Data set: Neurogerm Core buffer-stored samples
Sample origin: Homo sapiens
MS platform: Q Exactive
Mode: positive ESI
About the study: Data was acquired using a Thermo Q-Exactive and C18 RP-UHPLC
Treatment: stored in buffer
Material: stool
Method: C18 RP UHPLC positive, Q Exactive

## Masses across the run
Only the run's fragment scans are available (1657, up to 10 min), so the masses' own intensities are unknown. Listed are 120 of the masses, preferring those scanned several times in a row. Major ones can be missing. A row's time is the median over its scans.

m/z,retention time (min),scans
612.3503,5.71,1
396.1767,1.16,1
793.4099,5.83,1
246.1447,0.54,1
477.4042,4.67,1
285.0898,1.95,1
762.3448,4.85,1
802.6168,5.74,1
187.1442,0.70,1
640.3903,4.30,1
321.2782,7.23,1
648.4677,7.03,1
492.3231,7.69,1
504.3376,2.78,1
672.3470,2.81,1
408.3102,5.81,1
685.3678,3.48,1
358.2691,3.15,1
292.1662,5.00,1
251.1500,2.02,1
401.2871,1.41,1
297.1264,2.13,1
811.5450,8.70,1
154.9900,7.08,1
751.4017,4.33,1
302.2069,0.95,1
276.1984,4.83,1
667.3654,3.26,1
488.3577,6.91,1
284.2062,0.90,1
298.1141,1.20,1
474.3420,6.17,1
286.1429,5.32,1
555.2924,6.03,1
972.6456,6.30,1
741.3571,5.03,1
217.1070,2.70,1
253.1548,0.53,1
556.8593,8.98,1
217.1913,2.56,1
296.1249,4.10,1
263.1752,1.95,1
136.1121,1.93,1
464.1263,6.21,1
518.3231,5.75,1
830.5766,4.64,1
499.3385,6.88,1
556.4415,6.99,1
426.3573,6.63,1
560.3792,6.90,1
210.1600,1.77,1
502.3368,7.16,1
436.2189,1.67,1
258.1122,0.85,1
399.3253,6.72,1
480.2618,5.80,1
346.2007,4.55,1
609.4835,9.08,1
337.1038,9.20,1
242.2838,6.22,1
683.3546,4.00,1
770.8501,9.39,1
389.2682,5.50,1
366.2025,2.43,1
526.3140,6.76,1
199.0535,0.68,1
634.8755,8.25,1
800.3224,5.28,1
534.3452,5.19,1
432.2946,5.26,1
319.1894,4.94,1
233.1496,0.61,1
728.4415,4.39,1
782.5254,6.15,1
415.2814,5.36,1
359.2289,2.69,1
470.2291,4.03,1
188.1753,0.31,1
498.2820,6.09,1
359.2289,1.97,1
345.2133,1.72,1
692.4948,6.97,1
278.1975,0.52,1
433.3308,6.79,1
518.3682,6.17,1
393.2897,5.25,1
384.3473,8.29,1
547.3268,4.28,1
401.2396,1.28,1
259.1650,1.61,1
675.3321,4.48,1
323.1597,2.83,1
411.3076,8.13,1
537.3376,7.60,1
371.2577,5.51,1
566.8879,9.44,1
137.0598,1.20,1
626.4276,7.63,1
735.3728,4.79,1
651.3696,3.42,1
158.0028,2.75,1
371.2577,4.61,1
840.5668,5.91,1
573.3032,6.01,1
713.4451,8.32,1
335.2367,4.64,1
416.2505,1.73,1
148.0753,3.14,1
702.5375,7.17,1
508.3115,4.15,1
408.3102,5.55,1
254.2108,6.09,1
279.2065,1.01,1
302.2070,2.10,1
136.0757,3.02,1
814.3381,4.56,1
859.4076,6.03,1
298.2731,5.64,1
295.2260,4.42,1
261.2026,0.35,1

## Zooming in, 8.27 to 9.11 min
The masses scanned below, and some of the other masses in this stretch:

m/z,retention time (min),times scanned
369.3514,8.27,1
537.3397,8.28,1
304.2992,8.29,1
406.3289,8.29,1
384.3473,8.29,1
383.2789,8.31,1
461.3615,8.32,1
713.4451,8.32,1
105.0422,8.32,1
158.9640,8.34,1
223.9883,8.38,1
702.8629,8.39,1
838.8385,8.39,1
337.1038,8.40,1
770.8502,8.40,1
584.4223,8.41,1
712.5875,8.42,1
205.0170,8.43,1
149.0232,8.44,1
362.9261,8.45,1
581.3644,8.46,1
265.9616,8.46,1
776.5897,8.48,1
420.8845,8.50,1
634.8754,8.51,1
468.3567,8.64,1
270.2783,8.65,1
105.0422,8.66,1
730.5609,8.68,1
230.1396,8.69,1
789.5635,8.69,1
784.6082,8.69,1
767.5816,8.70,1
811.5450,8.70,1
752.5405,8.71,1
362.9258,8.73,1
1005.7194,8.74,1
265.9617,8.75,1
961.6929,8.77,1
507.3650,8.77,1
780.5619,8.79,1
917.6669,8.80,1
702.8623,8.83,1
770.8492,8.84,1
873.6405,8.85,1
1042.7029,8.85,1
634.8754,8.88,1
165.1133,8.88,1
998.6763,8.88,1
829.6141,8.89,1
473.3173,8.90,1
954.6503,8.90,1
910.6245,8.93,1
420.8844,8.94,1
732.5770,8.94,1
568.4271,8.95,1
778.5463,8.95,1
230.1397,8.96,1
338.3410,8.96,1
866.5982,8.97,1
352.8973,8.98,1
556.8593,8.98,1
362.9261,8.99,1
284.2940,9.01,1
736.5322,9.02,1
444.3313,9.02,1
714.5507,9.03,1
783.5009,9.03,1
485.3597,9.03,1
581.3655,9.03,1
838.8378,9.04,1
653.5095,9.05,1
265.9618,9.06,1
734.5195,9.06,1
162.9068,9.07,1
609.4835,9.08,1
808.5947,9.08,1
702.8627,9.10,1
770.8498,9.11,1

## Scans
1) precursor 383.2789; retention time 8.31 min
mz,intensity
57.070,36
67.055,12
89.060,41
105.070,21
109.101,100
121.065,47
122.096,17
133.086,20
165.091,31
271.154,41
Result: Ion C22H39O5+, likely [M+H]+ of C22H38O5; structure open. Estimated probability 0.90.
Ranked candidates for C22H38O5 [M+H]+:
- Triton X-45(n=4), CC(C)(C)CC(C)(C)c1ccc(OCCOCCOCCOCCO)cc1 (45%)
- something else (55%)
Assigned peaks:
- 57.070 C4H9+
- 67.055 C5H7+
- 105.070 C8H9+
- 109.101 C8H13+
- 121.065 C8H9O+
- 165.091 C10H13O2+
- 271.154 C14H23O5+ loss of C8H16

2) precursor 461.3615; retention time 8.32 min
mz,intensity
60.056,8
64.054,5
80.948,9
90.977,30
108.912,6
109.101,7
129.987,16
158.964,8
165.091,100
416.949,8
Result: Tentative composition C29H49O4+. Estimated probability 0.71.
Ranked candidates for C29H48O4 [M+H]+:
- 13'-carboxy-alpha-tocopherol, Cc1c(C)c2c(c(C)c1O)CCC(C)(CCCC(C)CCCC(C)CCCC(C)C(=O)O)O2 (39%)
- something else (61%)
Assigned peaks:
- 109.101 C8H13+
- 165.091 C10H13O2+

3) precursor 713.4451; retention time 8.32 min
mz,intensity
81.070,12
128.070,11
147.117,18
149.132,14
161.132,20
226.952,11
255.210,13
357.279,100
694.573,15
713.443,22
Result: Tentatively Octoxynol-11, CC(C)(C)CC(C)(C)c1ccc(OCCOCCOCCOCCOCCOCCOCCOCCOCCOCCOCCO)cc1 (C36H66O12, [M+Na]+). Estimated probability 0.70. Class: Benzene and substituted derivatives. This ion alone may not settle the call.
Assigned peaks:
- 81.070 C6H9+
- 147.117 C11H15+
- 149.132 C11H17+
- 161.132 C12H17+
- 255.210 C19H27+
- 357.279 C24H37O2+
- 713.443 precursor

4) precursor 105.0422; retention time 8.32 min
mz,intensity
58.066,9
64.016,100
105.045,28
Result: Tentative composition C4H6N2Na+. This scan alone may not settle the call. Estimated probability 0.83.
Assigned peaks:
- 64.016 C2H3NNa+ loss of C2H3N

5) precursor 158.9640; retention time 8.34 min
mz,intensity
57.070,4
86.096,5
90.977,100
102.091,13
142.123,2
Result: Likely salt cluster ion. Estimated probability 0.80.

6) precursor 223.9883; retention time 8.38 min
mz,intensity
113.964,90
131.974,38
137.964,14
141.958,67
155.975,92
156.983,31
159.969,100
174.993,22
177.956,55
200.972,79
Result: Likely inorganic or metal-containing ion. Estimated probability 0.80.

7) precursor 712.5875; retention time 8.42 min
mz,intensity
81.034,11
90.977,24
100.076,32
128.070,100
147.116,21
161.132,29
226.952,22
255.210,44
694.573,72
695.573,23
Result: Fragments with one fitting formula: 161.132 C12H17+, 147.116 C11H15+, 128.070 C6H10NO2+, 100.076 C5H10NO+, 81.034 C5H5O+.

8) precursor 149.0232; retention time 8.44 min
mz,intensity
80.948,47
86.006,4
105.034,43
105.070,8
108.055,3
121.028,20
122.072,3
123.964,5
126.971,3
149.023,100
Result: Tentative composition C8H5O3+. Estimated probability 0.64.
Assigned peaks:
- 105.034 C7H5O+ loss of CO2
- 121.028 C7H5O2+ loss of CO
- 149.023 precursor

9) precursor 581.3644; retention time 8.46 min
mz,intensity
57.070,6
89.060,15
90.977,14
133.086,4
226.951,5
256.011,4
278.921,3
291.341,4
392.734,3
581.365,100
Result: Composition C30H54NaO9+; not identified further. This ion alone may not settle the call.

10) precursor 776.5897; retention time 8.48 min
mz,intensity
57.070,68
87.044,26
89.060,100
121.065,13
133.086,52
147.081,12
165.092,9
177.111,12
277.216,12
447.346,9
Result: Ion C42H82NO11+, likely [M+NH4]+ of C42H78O11; structure open. Estimated probability 0.71.
Assigned peaks:
- 57.070 C4H9+
- 87.044 C4H7O2+
- 121.065 C8H9O+
- 147.081 C10H11O+
- 165.092 C10H13O2+
- 277.216 C18H29O2+

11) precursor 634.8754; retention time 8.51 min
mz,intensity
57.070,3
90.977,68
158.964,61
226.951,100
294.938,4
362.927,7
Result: Likely salt cluster ion. Estimated probability 0.80.

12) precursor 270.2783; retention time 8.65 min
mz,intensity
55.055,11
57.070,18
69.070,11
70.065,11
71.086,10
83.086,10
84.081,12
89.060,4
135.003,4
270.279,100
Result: Composition C17H36NO+; not identified further. Estimated probability 1.00.
Assigned peaks:
- 55.055 C4H7+
- 57.070 C4H9+
- 69.070 C5H9+
- 70.065 C4H8N+
- 71.086 C5H11+ loss of C12H25NO
- 83.086 C6H11+ loss of C11H25NO
- 84.081 C5H10N+ loss of C12H26O
- 270.279 precursor

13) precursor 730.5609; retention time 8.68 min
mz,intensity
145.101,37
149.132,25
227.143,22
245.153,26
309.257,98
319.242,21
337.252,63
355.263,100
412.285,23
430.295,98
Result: Ion C44H76NO7+, likely [M+H]+ of C44H75NO7; structure open. Estimated probability 0.91. Class: Steroids and steroid derivatives.
Ranked candidates for C44H75NO7 [M+H]+:
- CCCCCCC(O)CCCCCCCCCCC(=O)OC1CCC2(C)C(CCC3C2CC(=O)C2(C)C(C(C)CCC(=O)NCC(=O)O)CCC32)C1 (in silico) (22%)
- something else (78%)
Assigned peaks:
- 145.101 C11H13+
- 149.132 C11H17+
- 227.143 C16H19O+
- 245.153 C16H21O2+
- 309.257 C23H33+
- 319.242 C24H31+
- 337.252 C24H33O+
- 355.263 C24H35O2+
- 412.285 C26H38NO3+
- 430.295 C26H40NO4+

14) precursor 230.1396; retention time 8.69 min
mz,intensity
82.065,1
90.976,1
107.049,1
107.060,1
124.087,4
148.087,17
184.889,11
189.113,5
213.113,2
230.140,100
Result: Composition C12H16N5+; not identified further. Estimated probability 0.94.
Assigned peaks:
- 82.065 C5H8N+ loss of C7H8N4
- 107.060 C6H7N2+ loss of C6H9N3
- 124.087 C6H10N3+ loss of C6H6N2
- 148.087 C8H10N3+ loss of C4H6N2
- 189.113 C10H13N4+ loss of C2H3N
- 213.113 C12H13N4+ loss of NH3
- 230.140 precursor

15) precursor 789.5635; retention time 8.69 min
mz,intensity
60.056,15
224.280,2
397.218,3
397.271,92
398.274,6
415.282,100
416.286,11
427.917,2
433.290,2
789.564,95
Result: [M+Na]+ of C48H78O7; a weak lead is CC(CCC(=O)OC1CCC2(C)C(CCC3C2CC(O)C2(C)C(C(C)CCC(=O)O)CCC32)C1)C1CCC2C3CCC4CC(O)CCC4(C)C3CC(O)C12C or something close to it. Estimated probability 0.51. Class: Steroids and steroid derivatives. This ion alone may not settle the call.
Assigned peaks:
- 397.271 C24H38NaO3+
- 415.282 C24H40NaO4+
- 789.564 precursor

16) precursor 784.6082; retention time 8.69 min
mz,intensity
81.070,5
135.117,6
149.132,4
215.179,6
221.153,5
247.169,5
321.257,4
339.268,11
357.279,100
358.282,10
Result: Elutes with scan 15, and together they fit one molecule, C48H78O7, as [M+Na]+ there and [M+NH4]+ here. That would make the ion C48H82NO7+.
Ranked candidates for C48H78O7 [M+NH4]+:
- CC(CCC(=O)O)C1CCC2C3C(O)CC4CC(OC(=O)CCC(C)C5CCC6C7CCC8CC(O)CCC8(C)C7CC(O)C56C)CCC4(C)C3CCC12C (15%)
- CC(CCC(=O)OC1CCC2(C)C(C1)CC(O)C1C2CCC2(C)C(C(C)CCC(=O)O)CCC12)C1CCC2C3C(O)CC4CC(O)CCC4(C)C3CCC12C (12%)
- CC(CCC(=O)OC(=O)CCC(C)C1CCC2C3C(O)CC4CC(O)CCC4(C)C3CCC12C)C1CCC2C3C(O)CC4CC(O)CCC4(C)C3CCC12C (3%)
- something else (70%)
Assigned peaks:
- 81.070 C6H9+
- 135.117 C10H15+
- 149.132 C11H17+
- 215.179 C16H23+
- 221.153 C14H21O2+
- 247.169 C16H23O2+
- 321.257 C24H33+
- 339.268 C24H35O+
- 357.279 C24H37O2+

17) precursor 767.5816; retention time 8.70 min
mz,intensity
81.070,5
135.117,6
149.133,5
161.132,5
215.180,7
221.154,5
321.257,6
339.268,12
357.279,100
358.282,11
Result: Elutes with scan 15, and the two masses fit one molecule, C48H78O7, as [M+Na]+ there and [M+H]+ here. [M+H]+ of C48H78O7; a weak lead is CC(CCC(=O)OC1CCC2(C)C(CCC3C2CC(O)C2(C)C(C(C)CCC(=O)O)CCC32)C1)C1CCC2C3CCC4CC(O)CCC4(C)C3CC(O)C12C or something close to it. Estimated probability 0.51. Class: Steroids and steroid derivatives.
Assigned peaks:
- 81.070 C6H9+
- 135.117 C10H15+
- 149.133 C11H17+
- 161.132 C12H17+
- 215.180 C16H23+
- 221.154 C14H21O2+
- 321.257 C24H33+
- 339.268 C24H35O+
- 357.279 C24H37O2+

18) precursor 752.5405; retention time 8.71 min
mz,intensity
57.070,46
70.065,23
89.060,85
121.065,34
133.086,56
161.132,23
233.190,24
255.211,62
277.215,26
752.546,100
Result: Elutes with scan 13, and together they fit one molecule, C44H75NO7, as [M+H]+ there and [M+Na]+ here. That would make the ion C44H75NNaO7+.
Assigned peaks:
- 57.070 C4H9+
- 70.065 C4H8N+
- 121.065 C8H9O+
- 161.132 C12H17+
- 233.190 C16H25O+
- 255.211 C19H27+
- 752.546 precursor

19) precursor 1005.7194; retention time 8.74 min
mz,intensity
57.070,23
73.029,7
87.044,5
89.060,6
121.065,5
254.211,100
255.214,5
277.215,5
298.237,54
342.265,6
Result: Fragments with one fitting formula: 121.065 C8H9O+, 89.060 C4H9O2+, 73.029 C3H5O2+, 57.070 C4H9+.

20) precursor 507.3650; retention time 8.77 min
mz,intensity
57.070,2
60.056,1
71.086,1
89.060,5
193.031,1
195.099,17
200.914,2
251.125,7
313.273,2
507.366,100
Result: Tentative composition C28H52NaO6+.
Assigned peaks:
- 57.070 C4H9+
- 71.086 C5H11+
- 195.099 C9H16NaO3+
- 251.125 C12H20NaO4+
- 313.273 C19H37O3+ loss of C9H15NaO3
- 507.366 precursor

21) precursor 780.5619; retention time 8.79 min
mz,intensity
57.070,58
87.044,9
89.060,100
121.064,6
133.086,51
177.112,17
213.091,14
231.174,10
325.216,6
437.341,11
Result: Fragments with one fitting formula: 133.086 C6H13O3+, 89.060 C4H9O2+, 87.044 C4H7O2+, 57.070 C4H9+. Commonly read as 133.086 (polyethylene glycol unit), 89.060 (polyethylene glycol unit), though other structures fit.

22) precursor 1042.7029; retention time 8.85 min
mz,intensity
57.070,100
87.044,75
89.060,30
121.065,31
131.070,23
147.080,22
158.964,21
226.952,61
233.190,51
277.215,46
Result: Fragments with one fitting formula: 131.070 C6H11O3+, 121.065 C8H9O+, 89.060 C4H9O2+, 87.044 C4H7O2+, 57.070 C4H9+. Commonly read as 89.060 (polyethylene glycol unit), though other structures fit.

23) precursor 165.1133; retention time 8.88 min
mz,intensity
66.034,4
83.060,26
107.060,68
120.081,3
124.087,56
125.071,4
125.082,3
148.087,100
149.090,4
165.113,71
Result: Composition C8H13N4+; not identified further. Estimated probability 1.00.
Assigned peaks:
- 83.060 C4H7N2+ loss of C4H6N2
- 107.060 C6H7N2+ loss of C2H6N2
- 124.087 C6H10N3+ loss of C2H3N
- 148.087 C8H10N3+ loss of NH3
- 165.113 precursor

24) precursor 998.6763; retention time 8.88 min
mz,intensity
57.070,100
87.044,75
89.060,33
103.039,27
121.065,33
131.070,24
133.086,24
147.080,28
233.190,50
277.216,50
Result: Fragments with one fitting formula: 133.086 C6H13O3+, 131.070 C6H11O3+, 121.065 C8H9O+, 103.039 C4H7O3+, 89.060 C4H9O2+, 87.044 C4H7O2+, 57.070 C4H9+. Commonly read as 133.086 (polyethylene glycol unit), 89.060 (polyethylene glycol unit), though other structures fit.

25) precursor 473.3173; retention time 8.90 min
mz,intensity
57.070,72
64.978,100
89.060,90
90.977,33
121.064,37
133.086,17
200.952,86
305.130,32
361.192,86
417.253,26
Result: Tentative composition C29H46O3P+.

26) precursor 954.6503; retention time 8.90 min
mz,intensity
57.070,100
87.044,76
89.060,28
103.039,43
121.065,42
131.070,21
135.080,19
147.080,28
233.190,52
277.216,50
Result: Fragments with one fitting formula: 135.080 C9H11O+, 131.070 C6H11O3+, 121.065 C8H9O+, 103.039 C4H7O3+, 89.060 C4H9O2+, 87.044 C4H7O2+, 57.070 C4H9+. Commonly read as 89.060 (polyethylene glycol unit), though other structures fit.

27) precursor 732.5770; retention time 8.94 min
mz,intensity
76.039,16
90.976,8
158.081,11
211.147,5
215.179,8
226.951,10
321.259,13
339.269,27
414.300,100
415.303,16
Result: Ion C44H78NO7+, likely [M+H]+ of C44H77NO7; structure open. Estimated probability 0.90.
Ranked candidates for C44H77NO7 [M+H]+:
- CCCCCCC(O)CCCCCCCCCCC(=O)OC1CCC2(C)C(CCC3C2CC(O)C2(C)C(C(C)CCC(=O)NCC(=O)O)CCC32)C1 (in silico) (22%)
- something else (78%)
Assigned peaks:
- 76.039 C2H6NO2+
- 158.081 C7H12NO3+
- 211.147 C16H19+
- 215.179 C16H23+
- 321.259 C24H33+
- 339.269 C24H35O+
- 414.300 C26H40NO3+

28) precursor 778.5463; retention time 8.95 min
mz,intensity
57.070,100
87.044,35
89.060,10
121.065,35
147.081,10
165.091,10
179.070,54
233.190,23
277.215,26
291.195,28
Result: Fragments with one fitting formula: 121.065 C8H9O+, 89.060 C4H9O2+, 87.044 C4H7O2+, 57.070 C4H9+.

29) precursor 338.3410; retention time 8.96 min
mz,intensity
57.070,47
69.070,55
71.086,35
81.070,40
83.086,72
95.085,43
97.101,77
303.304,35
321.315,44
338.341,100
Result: Ion C22H44NO+, likely [M+H]+ of C22H43NO; structure open. Estimated probability 0.95. Class: Fatty Acyls.
Assigned peaks:
- 57.070 C4H9+
- 69.070 C5H9+
- 71.086 C5H11+
- 81.070 C6H9+
- 83.086 C6H11+
- 95.085 C7H11+
- 97.101 C7H13+
- 303.304 C22H39+ loss of H2O + NH3
- 321.315 C22H41O+ loss of NH3
- 338.341 precursor

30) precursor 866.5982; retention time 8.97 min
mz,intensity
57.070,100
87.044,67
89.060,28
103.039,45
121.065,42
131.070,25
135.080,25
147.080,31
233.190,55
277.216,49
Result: Fragments with one fitting formula: 135.080 C9H11O+, 131.070 C6H11O3+, 121.065 C8H9O+, 103.039 C4H7O3+, 89.060 C4H9O2+, 87.044 C4H7O2+, 57.070 C4H9+. Commonly read as 89.060 (polyethylene glycol unit), though other structures fit.

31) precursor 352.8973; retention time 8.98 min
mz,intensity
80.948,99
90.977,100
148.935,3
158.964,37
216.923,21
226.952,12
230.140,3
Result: Likely inorganic or metal-containing ion. Estimated probability 0.80.

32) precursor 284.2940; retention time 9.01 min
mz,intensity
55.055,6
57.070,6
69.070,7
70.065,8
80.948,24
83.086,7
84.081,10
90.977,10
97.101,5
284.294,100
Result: Ion C18H38NO+, likely [M+H]+ of C18H37NO; structure open. Estimated probability 0.75.
Assigned peaks:
- 55.055 C4H7+
- 57.070 C4H9+
- 69.070 C5H9+
- 70.065 C4H8N+
- 83.086 C6H11+
- 84.081 C5H10N+
- 97.101 C7H13+ loss of C11H25NO
- 284.294 precursor

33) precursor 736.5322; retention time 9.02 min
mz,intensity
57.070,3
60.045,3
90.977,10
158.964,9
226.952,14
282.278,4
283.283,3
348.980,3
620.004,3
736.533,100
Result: Composition C40H75NNaO9+; not identified further. This ion alone may not settle the call.

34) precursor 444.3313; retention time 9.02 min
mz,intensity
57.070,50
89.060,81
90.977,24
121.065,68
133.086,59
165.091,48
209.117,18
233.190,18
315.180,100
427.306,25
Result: [M+NH4]+ of C24H42O6, probably CC(C)(C)CC(C)(C)c1ccc(OCCOCCOCCOCCOCCO)cc1. Estimated probability 0.76.
Ranked candidates for C24H42O6 [M+NH4]+:
- CC(C)(C)CC(C)(C)c1ccc(OCCOCCOCCOCCOCCO)cc1 (76%)
- something else (24%)
Assigned peaks:
- 57.070 C4H9+
- 121.065 C8H9O+
- 165.091 C10H13O2+
- 209.117 C12H17O3+
- 233.190 C16H25O+
- 315.180 C16H27O6+ loss of C8H19N
- 427.306 C24H43O6+ loss of NH3

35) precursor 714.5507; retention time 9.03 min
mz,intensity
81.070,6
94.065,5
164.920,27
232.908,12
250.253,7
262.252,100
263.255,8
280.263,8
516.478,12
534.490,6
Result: Tentatively the lipid HexCer 34:2;O3 (C40H75NO9, [M+H]+). Estimated probability 0.60.
Assigned peaks:
- 81.070 C6H9+
- 94.065 C6H8N+
- 250.253 C17H32N+
- 262.252 C18H32N+
- 280.263 C18H34NO+
- 516.478 C34H62NO2+ loss of C6H14O7
- 534.490 C34H64NO3+ loss of C6H12O6

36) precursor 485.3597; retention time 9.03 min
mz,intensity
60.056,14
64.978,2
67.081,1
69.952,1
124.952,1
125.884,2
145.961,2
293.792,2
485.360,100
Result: Tentative composition C26H49N2O6+. This ion alone may not settle the call.

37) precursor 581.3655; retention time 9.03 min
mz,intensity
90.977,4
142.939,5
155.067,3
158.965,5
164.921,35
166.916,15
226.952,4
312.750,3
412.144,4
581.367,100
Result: Composition C30H54NaO9+; not identified further. This ion alone may not settle the call.

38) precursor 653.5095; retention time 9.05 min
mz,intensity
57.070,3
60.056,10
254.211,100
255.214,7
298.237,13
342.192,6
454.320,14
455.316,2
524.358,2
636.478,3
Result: Ion C37H69N2O7+, likely [M+NH4]+ of C37H65NO7; structure open. Estimated probability 0.88.
Ranked candidates for C37H65NO7 [M+NH4]+:
- CCCCCCCCCCCC(=O)N(C)CC(=O)OCCOCCOCCOCCOc1ccc(C(C)(C)CC(C)(C)C)cc1 (in silico) (18%)
- something else (82%)
Assigned peaks:
- 254.211 C15H28NO2+
- 298.237 C17H32NO3+
- 342.192 C17H28NO6+

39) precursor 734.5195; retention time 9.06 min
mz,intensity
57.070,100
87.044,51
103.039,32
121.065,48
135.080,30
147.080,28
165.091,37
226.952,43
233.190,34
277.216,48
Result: Tentative composition C42H72NO9+. Estimated probability 0.58.
Assigned peaks:
- 57.070 C4H9+
- 87.044 C4H7O2+
- 103.039 C4H7O3+
- 121.065 C8H9O+
- 135.080 C9H11O+
- 147.080 C10H11O+
- 165.091 C10H13O2+
- 233.190 C16H25O+
- 277.216 C18H29O2+

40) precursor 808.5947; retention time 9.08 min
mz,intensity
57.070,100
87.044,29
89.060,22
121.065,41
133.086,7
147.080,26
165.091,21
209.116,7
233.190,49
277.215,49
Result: Fragments with one fitting formula: 121.065 C8H9O+, 89.060 C4H9O2+, 87.044 C4H7O2+, 57.070 C4H9+. Commonly read as 89.060 (polyethylene glycol unit), though other structures fit.

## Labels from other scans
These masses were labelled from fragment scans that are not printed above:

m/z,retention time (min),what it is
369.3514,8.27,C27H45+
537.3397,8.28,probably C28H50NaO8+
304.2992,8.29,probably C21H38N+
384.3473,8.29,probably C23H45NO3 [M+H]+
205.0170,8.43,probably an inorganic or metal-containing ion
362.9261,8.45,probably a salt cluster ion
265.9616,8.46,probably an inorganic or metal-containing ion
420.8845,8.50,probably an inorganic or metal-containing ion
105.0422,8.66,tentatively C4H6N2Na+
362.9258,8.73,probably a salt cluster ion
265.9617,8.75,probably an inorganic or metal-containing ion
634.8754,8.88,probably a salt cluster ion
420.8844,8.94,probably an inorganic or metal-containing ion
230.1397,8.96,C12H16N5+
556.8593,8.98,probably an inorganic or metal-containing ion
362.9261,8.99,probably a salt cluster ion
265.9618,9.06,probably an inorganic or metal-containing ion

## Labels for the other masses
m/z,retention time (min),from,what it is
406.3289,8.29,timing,probably [M+Na]+ of the molecule that gives 384.3473 (C23H45NO3)
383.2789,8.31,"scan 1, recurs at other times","probably C22H38O5 [M+H]+ (perhaps background, or a peak's tail)"
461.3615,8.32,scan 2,tentatively C29H49O4+
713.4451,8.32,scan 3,"tentatively Octoxynol-11, C36H66O12 [M+Na]+, usually a lab contaminant"
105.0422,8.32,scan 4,tentatively C4H6N2Na+
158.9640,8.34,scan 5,probably a salt cluster ion
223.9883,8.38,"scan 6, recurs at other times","probably an inorganic or metal-containing ion (perhaps background, or a peak's tail)"
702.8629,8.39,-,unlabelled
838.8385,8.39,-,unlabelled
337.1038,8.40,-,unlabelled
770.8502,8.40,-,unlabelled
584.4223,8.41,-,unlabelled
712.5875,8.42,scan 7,unlabelled
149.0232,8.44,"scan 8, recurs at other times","tentatively C8H5O3+ (perhaps background, or a peak's tail)"
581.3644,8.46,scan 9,probably C30H54NaO9+
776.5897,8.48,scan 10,probably C42H78O11 [M+NH4]+
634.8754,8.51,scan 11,probably a salt cluster ion
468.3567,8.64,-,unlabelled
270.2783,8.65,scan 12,C17H36NO+
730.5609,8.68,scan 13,probably C44H75NO7 [M+H]+
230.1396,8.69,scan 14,C12H16N5+
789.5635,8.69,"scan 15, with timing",probably [M+Na]+ of the molecule that gives 767.5816 (C48H78O7)
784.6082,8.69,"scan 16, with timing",probably [M+NH4]+ of the molecule that gives 767.5816 (C48H78O7)
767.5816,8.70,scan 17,"tentatively CC(CCC(=O)OC1CCC2(C)C(CCC3C2CC(O)C2(C)C(C(C)CCC(=O)O)CCC32)C1)C1CCC2C3CCC4CC(O)CCC4(C)C3CC(O)C12C or an isomer, C48H78O7 [M+H]+"
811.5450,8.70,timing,probably [M+2Na-H]+ of the molecule that gives 767.5816 (C48H78O7)
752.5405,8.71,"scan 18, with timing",probably [M+Na]+ of the molecule that gives 730.5609 (C44H75NO7)
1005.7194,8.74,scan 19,unlabelled
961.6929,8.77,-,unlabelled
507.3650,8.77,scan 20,tentatively C28H52NaO6+
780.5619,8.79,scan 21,unlabelled
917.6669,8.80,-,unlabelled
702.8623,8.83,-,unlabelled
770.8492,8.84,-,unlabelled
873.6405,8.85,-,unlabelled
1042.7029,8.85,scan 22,unlabelled
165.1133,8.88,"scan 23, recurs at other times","C8H13N4+ (perhaps background, or a peak's tail)"
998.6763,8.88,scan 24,unlabelled
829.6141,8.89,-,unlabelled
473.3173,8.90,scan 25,tentatively C29H46O3P+
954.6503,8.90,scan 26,unlabelled
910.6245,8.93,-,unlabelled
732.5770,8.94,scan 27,probably C44H77NO7 [M+H]+
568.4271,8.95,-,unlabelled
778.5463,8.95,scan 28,unlabelled
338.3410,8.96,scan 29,probably C22H43NO [M+H]+
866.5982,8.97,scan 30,unlabelled
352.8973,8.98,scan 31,probably an inorganic or metal-containing ion
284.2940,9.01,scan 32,probably C18H37NO [M+H]+
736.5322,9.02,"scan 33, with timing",probably [M+Na]+ of the molecule that gives 714.5507 (tentatively HexCer 34:2;O3)
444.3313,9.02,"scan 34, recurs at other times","likely CC(C)(C)CC(C)(C)c1ccc(OCCOCCOCCOCCOCCO)cc1, C24H42O6 [M+NH4]+, usually a lab contaminant (perhaps background, or a peak's tail)"
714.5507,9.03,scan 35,"tentatively HexCer 34:2;O3, C40H75NO9 [M+H]+"
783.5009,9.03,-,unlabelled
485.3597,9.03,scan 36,tentatively C26H49N2O6+
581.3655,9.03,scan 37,probably C30H54NaO9+
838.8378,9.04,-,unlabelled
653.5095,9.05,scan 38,probably C37H65NO7 [M+NH4]+
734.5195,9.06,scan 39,tentatively C42H72NO9+
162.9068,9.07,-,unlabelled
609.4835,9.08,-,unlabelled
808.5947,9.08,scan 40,unlabelled
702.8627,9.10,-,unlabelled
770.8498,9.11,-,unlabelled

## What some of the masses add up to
- At 8.29 min, 2 masses probably come from one molecule, C23H45NO3: 384.3473 [M+H]+ and 406.3289 [M+Na]+.
- At 8.68 min, 2 masses probably come from one molecule, C44H75NO7: 730.5609 [M+H]+ and 752.5405 [M+Na]+.
- At 8.70 min, 4 masses probably come from one molecule, tentatively CC(CCC(=O)OC1CCC2(C)C(CCC3C2CC(O)C2(C)C(C(C)CCC(=O)O)CCC32)C1)C1CCC2C3CCC4CC(O)CCC4(C)C3CC(O)C12C or an isomer (C48H78O7): 767.5816 [M+H]+, 789.5635 [M+Na]+, 784.6082 [M+NH4]+ and 811.5450 [M+2Na-H]+.
- At 9.03 min, 2 masses probably come from one molecule, tentatively HexCer 34:2;O3 (C40H75NO9): 714.5507 [M+H]+ and 736.5322 [M+Na]+.